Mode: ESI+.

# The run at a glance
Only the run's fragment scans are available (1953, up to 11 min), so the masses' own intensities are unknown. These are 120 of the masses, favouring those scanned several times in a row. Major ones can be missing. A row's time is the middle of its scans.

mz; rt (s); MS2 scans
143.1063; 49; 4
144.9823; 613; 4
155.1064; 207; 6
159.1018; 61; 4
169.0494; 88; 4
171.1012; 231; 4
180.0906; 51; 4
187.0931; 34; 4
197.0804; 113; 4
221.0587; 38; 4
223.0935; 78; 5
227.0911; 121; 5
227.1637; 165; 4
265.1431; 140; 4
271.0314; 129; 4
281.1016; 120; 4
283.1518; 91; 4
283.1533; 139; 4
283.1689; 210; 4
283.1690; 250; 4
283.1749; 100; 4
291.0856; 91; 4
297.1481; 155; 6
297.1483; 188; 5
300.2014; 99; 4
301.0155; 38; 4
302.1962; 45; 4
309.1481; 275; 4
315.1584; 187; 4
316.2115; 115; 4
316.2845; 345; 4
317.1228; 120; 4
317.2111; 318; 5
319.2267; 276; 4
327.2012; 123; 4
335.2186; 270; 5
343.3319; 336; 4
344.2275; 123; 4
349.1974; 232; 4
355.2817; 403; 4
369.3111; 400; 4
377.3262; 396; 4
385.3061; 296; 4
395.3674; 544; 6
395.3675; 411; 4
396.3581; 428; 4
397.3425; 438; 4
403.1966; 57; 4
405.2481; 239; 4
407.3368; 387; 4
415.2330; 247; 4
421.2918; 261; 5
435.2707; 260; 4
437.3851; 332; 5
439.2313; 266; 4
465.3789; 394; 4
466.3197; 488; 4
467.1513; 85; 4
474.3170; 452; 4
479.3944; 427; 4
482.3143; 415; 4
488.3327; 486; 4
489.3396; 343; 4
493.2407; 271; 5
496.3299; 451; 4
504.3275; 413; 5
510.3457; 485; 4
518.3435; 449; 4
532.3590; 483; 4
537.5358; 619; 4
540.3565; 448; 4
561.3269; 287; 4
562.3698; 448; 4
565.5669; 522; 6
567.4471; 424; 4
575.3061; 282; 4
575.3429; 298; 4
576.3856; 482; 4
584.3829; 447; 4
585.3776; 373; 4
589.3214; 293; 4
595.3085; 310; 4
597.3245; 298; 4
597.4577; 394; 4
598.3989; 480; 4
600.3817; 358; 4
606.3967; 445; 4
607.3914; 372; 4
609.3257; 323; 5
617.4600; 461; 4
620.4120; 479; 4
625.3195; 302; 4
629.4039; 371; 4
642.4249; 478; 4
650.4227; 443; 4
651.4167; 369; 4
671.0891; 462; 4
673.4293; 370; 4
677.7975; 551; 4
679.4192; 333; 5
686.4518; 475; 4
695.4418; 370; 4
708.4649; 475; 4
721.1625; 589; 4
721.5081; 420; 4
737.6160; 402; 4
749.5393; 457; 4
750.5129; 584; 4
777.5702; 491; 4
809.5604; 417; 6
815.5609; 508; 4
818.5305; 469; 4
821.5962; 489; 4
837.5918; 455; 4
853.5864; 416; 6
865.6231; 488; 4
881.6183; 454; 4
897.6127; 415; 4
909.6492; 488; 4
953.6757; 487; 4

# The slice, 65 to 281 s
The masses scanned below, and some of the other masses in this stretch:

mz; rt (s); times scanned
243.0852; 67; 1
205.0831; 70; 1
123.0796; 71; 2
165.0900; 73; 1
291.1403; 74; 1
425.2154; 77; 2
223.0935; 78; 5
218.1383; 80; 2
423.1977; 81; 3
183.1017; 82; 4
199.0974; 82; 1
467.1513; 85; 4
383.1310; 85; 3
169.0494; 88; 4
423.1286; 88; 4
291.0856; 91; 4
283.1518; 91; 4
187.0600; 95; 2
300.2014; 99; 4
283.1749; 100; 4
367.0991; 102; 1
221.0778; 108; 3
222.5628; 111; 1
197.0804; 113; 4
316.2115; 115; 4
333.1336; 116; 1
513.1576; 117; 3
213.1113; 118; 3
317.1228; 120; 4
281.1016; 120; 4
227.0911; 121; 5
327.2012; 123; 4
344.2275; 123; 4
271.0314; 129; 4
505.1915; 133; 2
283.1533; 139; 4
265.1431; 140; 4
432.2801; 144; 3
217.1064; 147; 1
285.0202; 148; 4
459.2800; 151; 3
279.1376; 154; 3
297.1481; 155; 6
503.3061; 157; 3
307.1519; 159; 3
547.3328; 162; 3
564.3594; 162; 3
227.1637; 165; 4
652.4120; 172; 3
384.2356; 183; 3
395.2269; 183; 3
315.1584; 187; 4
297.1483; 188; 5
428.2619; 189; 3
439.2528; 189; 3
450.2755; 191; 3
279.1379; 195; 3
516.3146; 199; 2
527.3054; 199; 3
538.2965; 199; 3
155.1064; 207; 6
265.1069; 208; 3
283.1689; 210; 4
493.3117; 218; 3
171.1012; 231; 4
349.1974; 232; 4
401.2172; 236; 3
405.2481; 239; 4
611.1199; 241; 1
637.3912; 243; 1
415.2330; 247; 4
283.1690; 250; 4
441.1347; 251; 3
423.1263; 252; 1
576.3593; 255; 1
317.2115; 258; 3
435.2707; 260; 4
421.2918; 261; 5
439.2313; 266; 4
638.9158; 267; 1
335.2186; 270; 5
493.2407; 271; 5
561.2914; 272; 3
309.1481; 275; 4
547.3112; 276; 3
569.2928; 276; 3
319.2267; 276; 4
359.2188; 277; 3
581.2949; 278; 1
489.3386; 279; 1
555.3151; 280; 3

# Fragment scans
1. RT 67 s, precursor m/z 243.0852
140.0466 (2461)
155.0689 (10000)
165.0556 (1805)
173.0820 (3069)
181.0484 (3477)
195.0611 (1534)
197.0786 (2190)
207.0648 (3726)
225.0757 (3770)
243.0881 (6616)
Neutral losses: 2 H2O to 207.0648, CH2O2 to 197.0786. Formula: undetermined. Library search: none.

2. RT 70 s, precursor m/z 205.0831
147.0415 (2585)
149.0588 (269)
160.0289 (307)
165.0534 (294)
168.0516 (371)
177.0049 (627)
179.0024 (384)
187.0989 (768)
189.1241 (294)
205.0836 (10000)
Composition C10H14NaO3+; not identified further. This scan alone may not settle the call.

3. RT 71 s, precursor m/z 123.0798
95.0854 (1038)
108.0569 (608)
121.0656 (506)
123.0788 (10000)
Likely formula C8H10O ([M+H]+, ion C8H11O+). This scan alone may not settle the call. Confidence 0.73.
Assigned peaks:
- m/z 95.0854 C7H11+ (loss of CO)
- m/z 108.0569 C7H8O+•
- m/z 123.0788 C8H11O+ (precursor)

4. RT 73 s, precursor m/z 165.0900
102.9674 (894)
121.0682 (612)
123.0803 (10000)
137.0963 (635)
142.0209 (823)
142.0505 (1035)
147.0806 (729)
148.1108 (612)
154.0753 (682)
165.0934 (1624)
Neutral losses: C2H2O to 123.0803. Low-mass fragments fit 137.0963 C9H13O+, 123.0803 C8H11O+. Formula: undetermined. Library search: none.

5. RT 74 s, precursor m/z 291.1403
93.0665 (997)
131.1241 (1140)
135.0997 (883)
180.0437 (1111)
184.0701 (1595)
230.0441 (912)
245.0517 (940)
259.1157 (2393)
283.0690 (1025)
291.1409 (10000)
Formula: undetermined. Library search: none.

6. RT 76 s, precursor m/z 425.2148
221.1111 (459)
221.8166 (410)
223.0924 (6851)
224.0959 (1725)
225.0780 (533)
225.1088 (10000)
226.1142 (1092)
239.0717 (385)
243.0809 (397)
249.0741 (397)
Likely formula C20H34O8 ([M+Na]+, ion C20H34NaO8+). Confidence 0.78.
Assigned peaks:
- m/z 225.1088 C10H18NaO4+

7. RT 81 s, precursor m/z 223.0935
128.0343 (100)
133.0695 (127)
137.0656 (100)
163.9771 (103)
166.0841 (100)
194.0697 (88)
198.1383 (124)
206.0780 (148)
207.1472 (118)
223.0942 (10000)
Tentative composition C10H16NaO4+. This scan alone may not settle the call.

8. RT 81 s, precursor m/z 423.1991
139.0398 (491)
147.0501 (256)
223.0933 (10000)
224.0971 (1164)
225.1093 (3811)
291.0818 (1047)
Tentative composition C20H32NaO8+. Confidence 0.86. Likely class: Macrolides and analogues.
Assigned peaks:
- m/z 223.0933 C10H16NaO4+
- m/z 225.1093 C10H18NaO4+

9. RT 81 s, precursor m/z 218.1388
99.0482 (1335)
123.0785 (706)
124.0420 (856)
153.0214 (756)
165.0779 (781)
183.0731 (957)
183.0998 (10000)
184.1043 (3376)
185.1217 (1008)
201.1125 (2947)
Composition C10H20NO4+; not identified further. This scan alone may not settle the call.

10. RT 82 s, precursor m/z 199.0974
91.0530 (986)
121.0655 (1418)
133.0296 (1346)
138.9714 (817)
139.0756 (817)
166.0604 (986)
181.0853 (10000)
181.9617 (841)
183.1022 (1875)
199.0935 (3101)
Neutral losses: H2O to 181.0853. Low-mass fragments fit 139.0756 C8H11O2+. Formula: undetermined. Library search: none.

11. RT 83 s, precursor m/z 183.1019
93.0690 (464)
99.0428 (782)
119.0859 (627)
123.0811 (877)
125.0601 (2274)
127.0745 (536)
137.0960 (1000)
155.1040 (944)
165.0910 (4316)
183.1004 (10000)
Likely formula C10H14O3 ([M+H]+, ion C10H15O3+). Confidence 0.93.
Assigned peaks:
- m/z 93.0690 C7H9+ (loss of C3H6O3)
- m/z 99.0428 C5H7O2+ (loss of C5H8O)
- m/z 119.0859 C9H11+ (loss of CH2O2 + H2O)
- m/z 123.0811 C8H11O+ (loss of C2H4O2)
- m/z 125.0601 C7H9O2+ (loss of C3H6O)
- m/z 127.0745 C7H11O2+ (loss of C3H4O)
- m/z 137.0960 C9H13O+ (loss of CH2O2)
- m/z 165.0910 C10H13O2+ (loss of H2O)
- m/z 183.1004 C10H15O3+ (precursor)

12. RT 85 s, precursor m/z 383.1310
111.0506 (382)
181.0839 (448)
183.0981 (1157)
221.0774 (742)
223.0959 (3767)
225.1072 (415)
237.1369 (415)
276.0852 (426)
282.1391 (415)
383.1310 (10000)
Tentative composition C16H24NaO9+. Confidence 0.83.
Possible structures for C16H24O9 [M+Na]+ (probability):
- Deoxyloganic acid (Not validated), CC1CCC2C(C(=O)O)=COC(OC3OC(CO)C(O)C(O)C3O)C12 0.14
- CC(=O)OCC1OC(CC=O)C(CCO)C(OC(C)=O)C1OC(C)=O 0.03
- not listed 0.83
Assigned peaks:
- m/z 181.0839 C8H14NaO3+
- m/z 183.0981 C8H16NaO3+
- m/z 221.0774 C10H14NaO4+
- m/z 223.0959 C12H15O4+
- m/z 383.1310 C16H24NaO9+ (precursor)

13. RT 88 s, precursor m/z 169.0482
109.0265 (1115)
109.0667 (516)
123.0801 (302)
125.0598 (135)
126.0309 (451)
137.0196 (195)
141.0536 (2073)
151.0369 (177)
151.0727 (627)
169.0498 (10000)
Neutral losses: CO to 141.0536, C2H4O2 to 109.0265. Low-mass fragments fit 125.0598 C7H9O2+. Formula: undetermined. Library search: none.

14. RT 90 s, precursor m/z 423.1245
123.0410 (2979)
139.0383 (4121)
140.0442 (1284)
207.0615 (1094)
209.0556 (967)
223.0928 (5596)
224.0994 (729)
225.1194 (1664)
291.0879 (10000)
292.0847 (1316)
Tentative composition C18H24NaO10+. This scan alone may not settle the call.

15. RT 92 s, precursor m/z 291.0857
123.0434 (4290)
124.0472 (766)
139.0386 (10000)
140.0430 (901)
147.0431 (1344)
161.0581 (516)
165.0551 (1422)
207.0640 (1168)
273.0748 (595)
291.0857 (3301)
Putatively epicatechin (C15H14O6, [M+H]+): Oc1cc(O)c2c(c1)OC(c1ccc(O)c(O)c1)C(O)C2 Ambiguous: 3`,4,4`,5,7-Pentahydroxyflavan (Oc1cc(O)c2c(c1)OC(c1ccc(O)c(O)c1)CC2O) fits too. (Flavonoids).
Assigned peaks:
- m/z 123.0434 C7H7O2+
- m/z 139.0386 C7H7O3+
- m/z 147.0431 C9H7O2+
- m/z 165.0551 C9H9O3+
- m/z 207.0640 C11H11O4+ (loss of C4H4O2)
- m/z 273.0748 C15H13O5+ (loss of H2O)
- m/z 291.0857 C15H15O6+ (precursor)

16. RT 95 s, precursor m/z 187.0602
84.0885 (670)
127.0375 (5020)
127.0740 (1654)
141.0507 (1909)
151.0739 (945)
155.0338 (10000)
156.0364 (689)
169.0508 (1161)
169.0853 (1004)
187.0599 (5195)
Composition C8H11O5+; not identified further. This scan alone may not settle the call.

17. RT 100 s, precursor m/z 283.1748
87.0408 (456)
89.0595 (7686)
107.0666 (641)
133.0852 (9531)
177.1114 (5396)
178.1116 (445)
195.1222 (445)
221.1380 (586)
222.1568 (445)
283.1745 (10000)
Tentative: Hexaethylene glycol (C12H26O7, [M+H]+), C(O)COCCOCCOCCOCCOCCO, or a close isomer. Belongs to Organooxygen compounds.
Assigned peaks:
- m/z 89.0595 C4H9O2+
- m/z 133.0852 C6H13O3+
- m/z 177.1114 C8H17O4+
- m/z 195.1222 C8H19O5+ (loss of C4H8O2)
- m/z 283.1745 C12H27O7+ (precursor)

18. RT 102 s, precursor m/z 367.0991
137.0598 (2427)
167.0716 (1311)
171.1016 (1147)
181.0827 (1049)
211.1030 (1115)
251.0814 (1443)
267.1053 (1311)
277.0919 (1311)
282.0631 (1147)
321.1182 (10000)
Low-mass fragments fit 171.1016 C9H15O3+, 137.0598 C8H9O2+. Formula: undetermined. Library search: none.

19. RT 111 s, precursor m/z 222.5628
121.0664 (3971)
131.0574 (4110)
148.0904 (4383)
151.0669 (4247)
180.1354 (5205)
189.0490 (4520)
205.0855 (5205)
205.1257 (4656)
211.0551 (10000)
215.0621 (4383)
Formula: undetermined. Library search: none.

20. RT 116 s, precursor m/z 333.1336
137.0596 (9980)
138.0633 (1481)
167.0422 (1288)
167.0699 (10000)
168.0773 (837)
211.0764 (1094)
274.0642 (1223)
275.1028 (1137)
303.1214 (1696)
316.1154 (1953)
Composition C18H21O6+; not identified further. Confidence 0.94.
Assigned peaks:
- m/z 137.0596 C8H9O2+
- m/z 167.0699 C9H11O3+
- m/z 303.1214 C17H19O5+ (loss of CH2O)

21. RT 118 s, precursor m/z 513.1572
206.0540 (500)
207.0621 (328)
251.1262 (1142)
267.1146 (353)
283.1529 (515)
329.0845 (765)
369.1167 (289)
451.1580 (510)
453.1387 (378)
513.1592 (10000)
Likely formula C21H30O13 ([M+Na]+, ion C21H30NaO13+). Confidence 0.98.
Possible structures for C21H30O13 [M+Na]+ (probability):
- COc1cc(CO)cc(OC)c1OC1OC(COC(=O)CC(C)(O)CC(=O)O)C(O)C(O)C1O (in silico) 0.13
- COc1cc(OC2OC(COC(=O)CC(C)(O)CC(=O)O)C(O)C(O)C2O)cc(OC)c1OC (in silico) 0.08
- not listed 0.79
Assigned peaks:
- m/z 206.0540 C9H11NaO4+•
- m/z 207.0621 C9H12NaO4+
- m/z 251.1262 C14H19O4+
- m/z 283.1529 C15H23O5+
- m/z 369.1167 C17H21O9+
- m/z 451.1580 C20H28NaO10+ (loss of CH2O3)
- m/z 453.1387 C21H25O11+

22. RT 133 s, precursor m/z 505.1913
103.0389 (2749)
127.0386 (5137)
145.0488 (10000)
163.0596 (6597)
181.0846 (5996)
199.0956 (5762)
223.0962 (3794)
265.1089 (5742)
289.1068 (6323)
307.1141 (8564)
Likely formula C22H32O13 ([M+H]+, ion C22H33O13+). Confidence 0.78.
Assigned peaks:
- m/z 103.0389 C4H7O3+
- m/z 127.0386 C6H7O3+
- m/z 145.0488 C6H9O4+
- m/z 163.0596 C6H11O5+
- m/z 181.0846 C10H13O3+
- m/z 199.0956 C10H15O4+
- m/z 223.0962 C12H15O4+

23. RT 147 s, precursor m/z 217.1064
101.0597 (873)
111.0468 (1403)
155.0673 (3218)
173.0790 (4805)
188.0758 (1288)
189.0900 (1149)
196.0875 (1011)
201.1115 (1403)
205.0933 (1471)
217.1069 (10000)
Composition C10H17O5+; not identified further. This scan alone may not settle the call. Some main peaks are unassigned, so the spectrum may be mixed.

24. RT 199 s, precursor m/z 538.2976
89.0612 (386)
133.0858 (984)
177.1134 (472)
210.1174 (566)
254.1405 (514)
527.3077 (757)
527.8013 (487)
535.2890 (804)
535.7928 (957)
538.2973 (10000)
Tentative composition C26H45NNaO9+. Another ion of the same compound would help confirm this.

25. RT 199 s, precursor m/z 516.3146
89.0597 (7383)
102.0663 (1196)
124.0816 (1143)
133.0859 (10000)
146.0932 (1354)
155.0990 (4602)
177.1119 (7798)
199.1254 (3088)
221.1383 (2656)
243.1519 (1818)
Tentative composition C26H46NO9+. This scan alone may not settle the call. Confidence 0.74.
Assigned peaks:
- m/z 89.0597 C4H9O2+
- m/z 133.0859 C6H13O3+
- m/z 177.1119 C8H17O4+
- m/z 221.1383 C10H21O5+

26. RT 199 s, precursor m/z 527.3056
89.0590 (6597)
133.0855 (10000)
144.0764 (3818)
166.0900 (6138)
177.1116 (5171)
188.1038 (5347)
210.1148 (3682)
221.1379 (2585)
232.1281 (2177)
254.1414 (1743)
Tentative composition C24H47O12+. This scan alone may not settle the call. Confidence 0.82.
Assigned peaks:
- m/z 89.0590 C4H9O2+
- m/z 133.0855 C6H13O3+
- m/z 177.1116 C8H17O4+
- m/z 221.1379 C10H21O5+

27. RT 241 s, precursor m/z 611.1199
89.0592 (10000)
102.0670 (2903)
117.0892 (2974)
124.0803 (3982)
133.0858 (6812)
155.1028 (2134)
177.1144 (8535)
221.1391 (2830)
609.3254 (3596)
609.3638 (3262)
Low-mass fragments fit 133.0858 C6H13O3+, 89.0592 C4H9O2+. Often a marker: 133.0858 (polyethylene glycol unit), 89.0592 (polyethylene glycol unit); isomers are possible. Formula: undetermined. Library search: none.

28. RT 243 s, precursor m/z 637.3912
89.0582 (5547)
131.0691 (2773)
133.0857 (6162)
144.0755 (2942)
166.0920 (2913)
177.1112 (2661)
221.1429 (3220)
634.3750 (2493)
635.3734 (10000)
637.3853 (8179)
Low-mass fragments fit 133.0857 C6H13O3+. Often a marker: 133.0857 (polyethylene glycol unit); isomers are possible. Formula: undetermined. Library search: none.

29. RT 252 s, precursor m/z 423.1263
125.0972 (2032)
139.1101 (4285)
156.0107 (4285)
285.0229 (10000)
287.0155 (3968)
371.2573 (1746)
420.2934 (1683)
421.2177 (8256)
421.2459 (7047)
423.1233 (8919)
Formula: undetermined. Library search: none.

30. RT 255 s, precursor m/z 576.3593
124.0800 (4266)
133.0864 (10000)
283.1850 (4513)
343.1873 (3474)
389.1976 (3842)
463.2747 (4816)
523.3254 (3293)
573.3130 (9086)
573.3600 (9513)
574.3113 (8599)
Formula: undetermined. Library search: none.

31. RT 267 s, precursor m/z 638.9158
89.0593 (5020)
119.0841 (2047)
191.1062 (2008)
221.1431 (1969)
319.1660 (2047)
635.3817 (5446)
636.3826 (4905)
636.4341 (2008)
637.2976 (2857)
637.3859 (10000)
Low-mass fragments fit 89.0593 C4H9O2+. Often a marker: 89.0593 (polyethylene glycol unit); isomers are possible. Formula: undetermined. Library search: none.

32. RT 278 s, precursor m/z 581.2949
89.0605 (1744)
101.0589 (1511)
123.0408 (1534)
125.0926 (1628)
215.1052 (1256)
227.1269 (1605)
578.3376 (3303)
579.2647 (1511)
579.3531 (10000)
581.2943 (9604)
Formula: undetermined. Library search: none.

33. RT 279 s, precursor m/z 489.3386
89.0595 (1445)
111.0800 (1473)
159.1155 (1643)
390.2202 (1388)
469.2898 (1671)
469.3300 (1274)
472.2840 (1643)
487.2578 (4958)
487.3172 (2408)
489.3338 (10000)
Neutral losses: HF to 469.3300. Low-mass fragments fit 111.0800 C7H11O+, 89.0595 C4H9O2+. Often a marker: 89.0595 (polyethylene glycol unit); isomers are possible. Formula: undetermined. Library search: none.

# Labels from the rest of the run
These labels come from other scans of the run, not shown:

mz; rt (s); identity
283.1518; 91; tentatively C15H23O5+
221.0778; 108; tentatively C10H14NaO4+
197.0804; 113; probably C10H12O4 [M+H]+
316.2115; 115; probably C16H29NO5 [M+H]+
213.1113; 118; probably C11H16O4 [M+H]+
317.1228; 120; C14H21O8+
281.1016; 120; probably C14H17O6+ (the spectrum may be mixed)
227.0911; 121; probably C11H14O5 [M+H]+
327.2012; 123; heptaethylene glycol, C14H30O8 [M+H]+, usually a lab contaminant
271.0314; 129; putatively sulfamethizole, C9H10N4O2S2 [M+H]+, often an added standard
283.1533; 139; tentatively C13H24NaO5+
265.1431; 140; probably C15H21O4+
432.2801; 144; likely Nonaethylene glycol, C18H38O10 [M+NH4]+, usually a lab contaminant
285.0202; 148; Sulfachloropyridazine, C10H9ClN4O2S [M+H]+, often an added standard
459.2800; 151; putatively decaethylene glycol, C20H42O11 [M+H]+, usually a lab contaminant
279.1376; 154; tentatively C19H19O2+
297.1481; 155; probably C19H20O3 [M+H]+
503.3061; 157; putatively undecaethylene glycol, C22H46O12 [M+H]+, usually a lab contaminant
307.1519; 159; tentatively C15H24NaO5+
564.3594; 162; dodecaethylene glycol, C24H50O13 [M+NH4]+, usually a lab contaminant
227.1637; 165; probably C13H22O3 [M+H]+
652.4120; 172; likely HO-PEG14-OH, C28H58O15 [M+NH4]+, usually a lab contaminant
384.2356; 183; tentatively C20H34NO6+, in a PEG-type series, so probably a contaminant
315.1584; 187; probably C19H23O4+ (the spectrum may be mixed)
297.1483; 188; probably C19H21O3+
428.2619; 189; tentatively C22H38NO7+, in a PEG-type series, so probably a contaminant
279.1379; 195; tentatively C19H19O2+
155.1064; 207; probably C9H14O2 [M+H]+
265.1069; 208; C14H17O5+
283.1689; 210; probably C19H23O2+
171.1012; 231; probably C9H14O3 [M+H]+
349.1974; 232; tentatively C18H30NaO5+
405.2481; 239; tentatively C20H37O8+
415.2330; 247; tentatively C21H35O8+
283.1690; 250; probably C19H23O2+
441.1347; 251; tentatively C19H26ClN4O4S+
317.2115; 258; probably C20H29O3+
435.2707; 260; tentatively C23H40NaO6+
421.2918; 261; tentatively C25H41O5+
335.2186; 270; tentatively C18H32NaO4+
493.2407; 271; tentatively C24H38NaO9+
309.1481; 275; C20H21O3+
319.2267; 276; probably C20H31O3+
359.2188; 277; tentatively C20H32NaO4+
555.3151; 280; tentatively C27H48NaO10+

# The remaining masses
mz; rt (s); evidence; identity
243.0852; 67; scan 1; unknown
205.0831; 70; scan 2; probably C10H14NaO3+
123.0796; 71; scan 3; probably C8H10O [M+H]+
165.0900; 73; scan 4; unknown
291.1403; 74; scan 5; unknown
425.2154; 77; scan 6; probably C20H34O8 [M+Na]+
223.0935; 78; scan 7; tentatively C10H16NaO4+
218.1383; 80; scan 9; probably C10H20NO4+
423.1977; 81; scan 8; tentatively C20H32NaO8+
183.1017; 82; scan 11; probably C10H14O3 [M+H]+
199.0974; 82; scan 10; unknown
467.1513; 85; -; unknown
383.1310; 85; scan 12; tentatively C16H24NaO9+
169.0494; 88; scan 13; unknown
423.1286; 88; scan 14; tentatively C18H24NaO10+
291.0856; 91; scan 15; putatively epicatechin or an isomer, C15H14O6 [M+H]+
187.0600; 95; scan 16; probably C8H11O5+
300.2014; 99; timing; probably [M+NH4]+ of the molecule that gives 283.1749 (tentatively Hexaethylene glycol or an isomer), usually a lab contaminant
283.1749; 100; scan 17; tentatively Hexaethylene glycol or an isomer, C12H26O7 [M+H]+, usually a lab contaminant
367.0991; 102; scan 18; unknown
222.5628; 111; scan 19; unknown
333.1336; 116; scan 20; C18H21O6+
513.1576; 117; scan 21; probably C21H30O13 [M+Na]+
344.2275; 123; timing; probably [M+NH4]+ of the molecule that gives 327.2012 (heptaethylene glycol), usually a lab contaminant
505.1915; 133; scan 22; probably C22H32O13 [M+H]+
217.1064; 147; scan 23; probably C10H17O5+ (the spectrum may be mixed)
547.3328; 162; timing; probably [M+H]+ of the molecule that gives 564.3594 (dodecaethylene glycol), usually a lab contaminant
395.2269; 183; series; probably a PEG-type polymer or detergent, in a series 44.026 Da apart in neutral mass
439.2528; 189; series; probably a PEG-type polymer or detergent, in a series 44.026 Da apart in neutral mass
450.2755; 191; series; probably a PEG-type polymer or detergent, in a series 44.026 Da apart in neutral mass
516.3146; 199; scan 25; tentatively C26H46NO9+, in a PEG-type series, so probably a contaminant
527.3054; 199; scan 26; tentatively C24H47O12+, in a PEG-type series, so probably a contaminant
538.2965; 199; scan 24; tentatively C26H45NNaO9+, in a PEG-type series, so probably a contaminant
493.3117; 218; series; probably a PEG-type polymer or detergent, in a series 44.026 Da apart in neutral mass
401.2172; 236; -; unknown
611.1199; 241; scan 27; unknown
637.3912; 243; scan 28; unknown
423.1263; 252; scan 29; unknown
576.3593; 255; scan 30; unknown
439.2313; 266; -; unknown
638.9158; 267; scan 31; unknown
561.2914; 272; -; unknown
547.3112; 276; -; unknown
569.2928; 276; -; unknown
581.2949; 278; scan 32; unknown
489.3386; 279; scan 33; unknown

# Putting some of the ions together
- At 100 s, 2 masses probably come from one molecule, tentatively Hexaethylene glycol or an isomer (C12H26O7), usually a lab contaminant: 283.1749 [M+H]+ and 300.2014 [M+NH4]+.
- At 123 s, 2 masses probably come from one molecule, heptaethylene glycol (C14H30O8), usually a lab contaminant: 327.2012 [M+H]+ and 344.2275 [M+NH4]+.
- At 162 s, 2 masses probably come from one molecule, dodecaethylene glycol (C24H50O13), usually a lab contaminant: 564.3594 [M+NH4]+ and 547.3328 [M+H]+.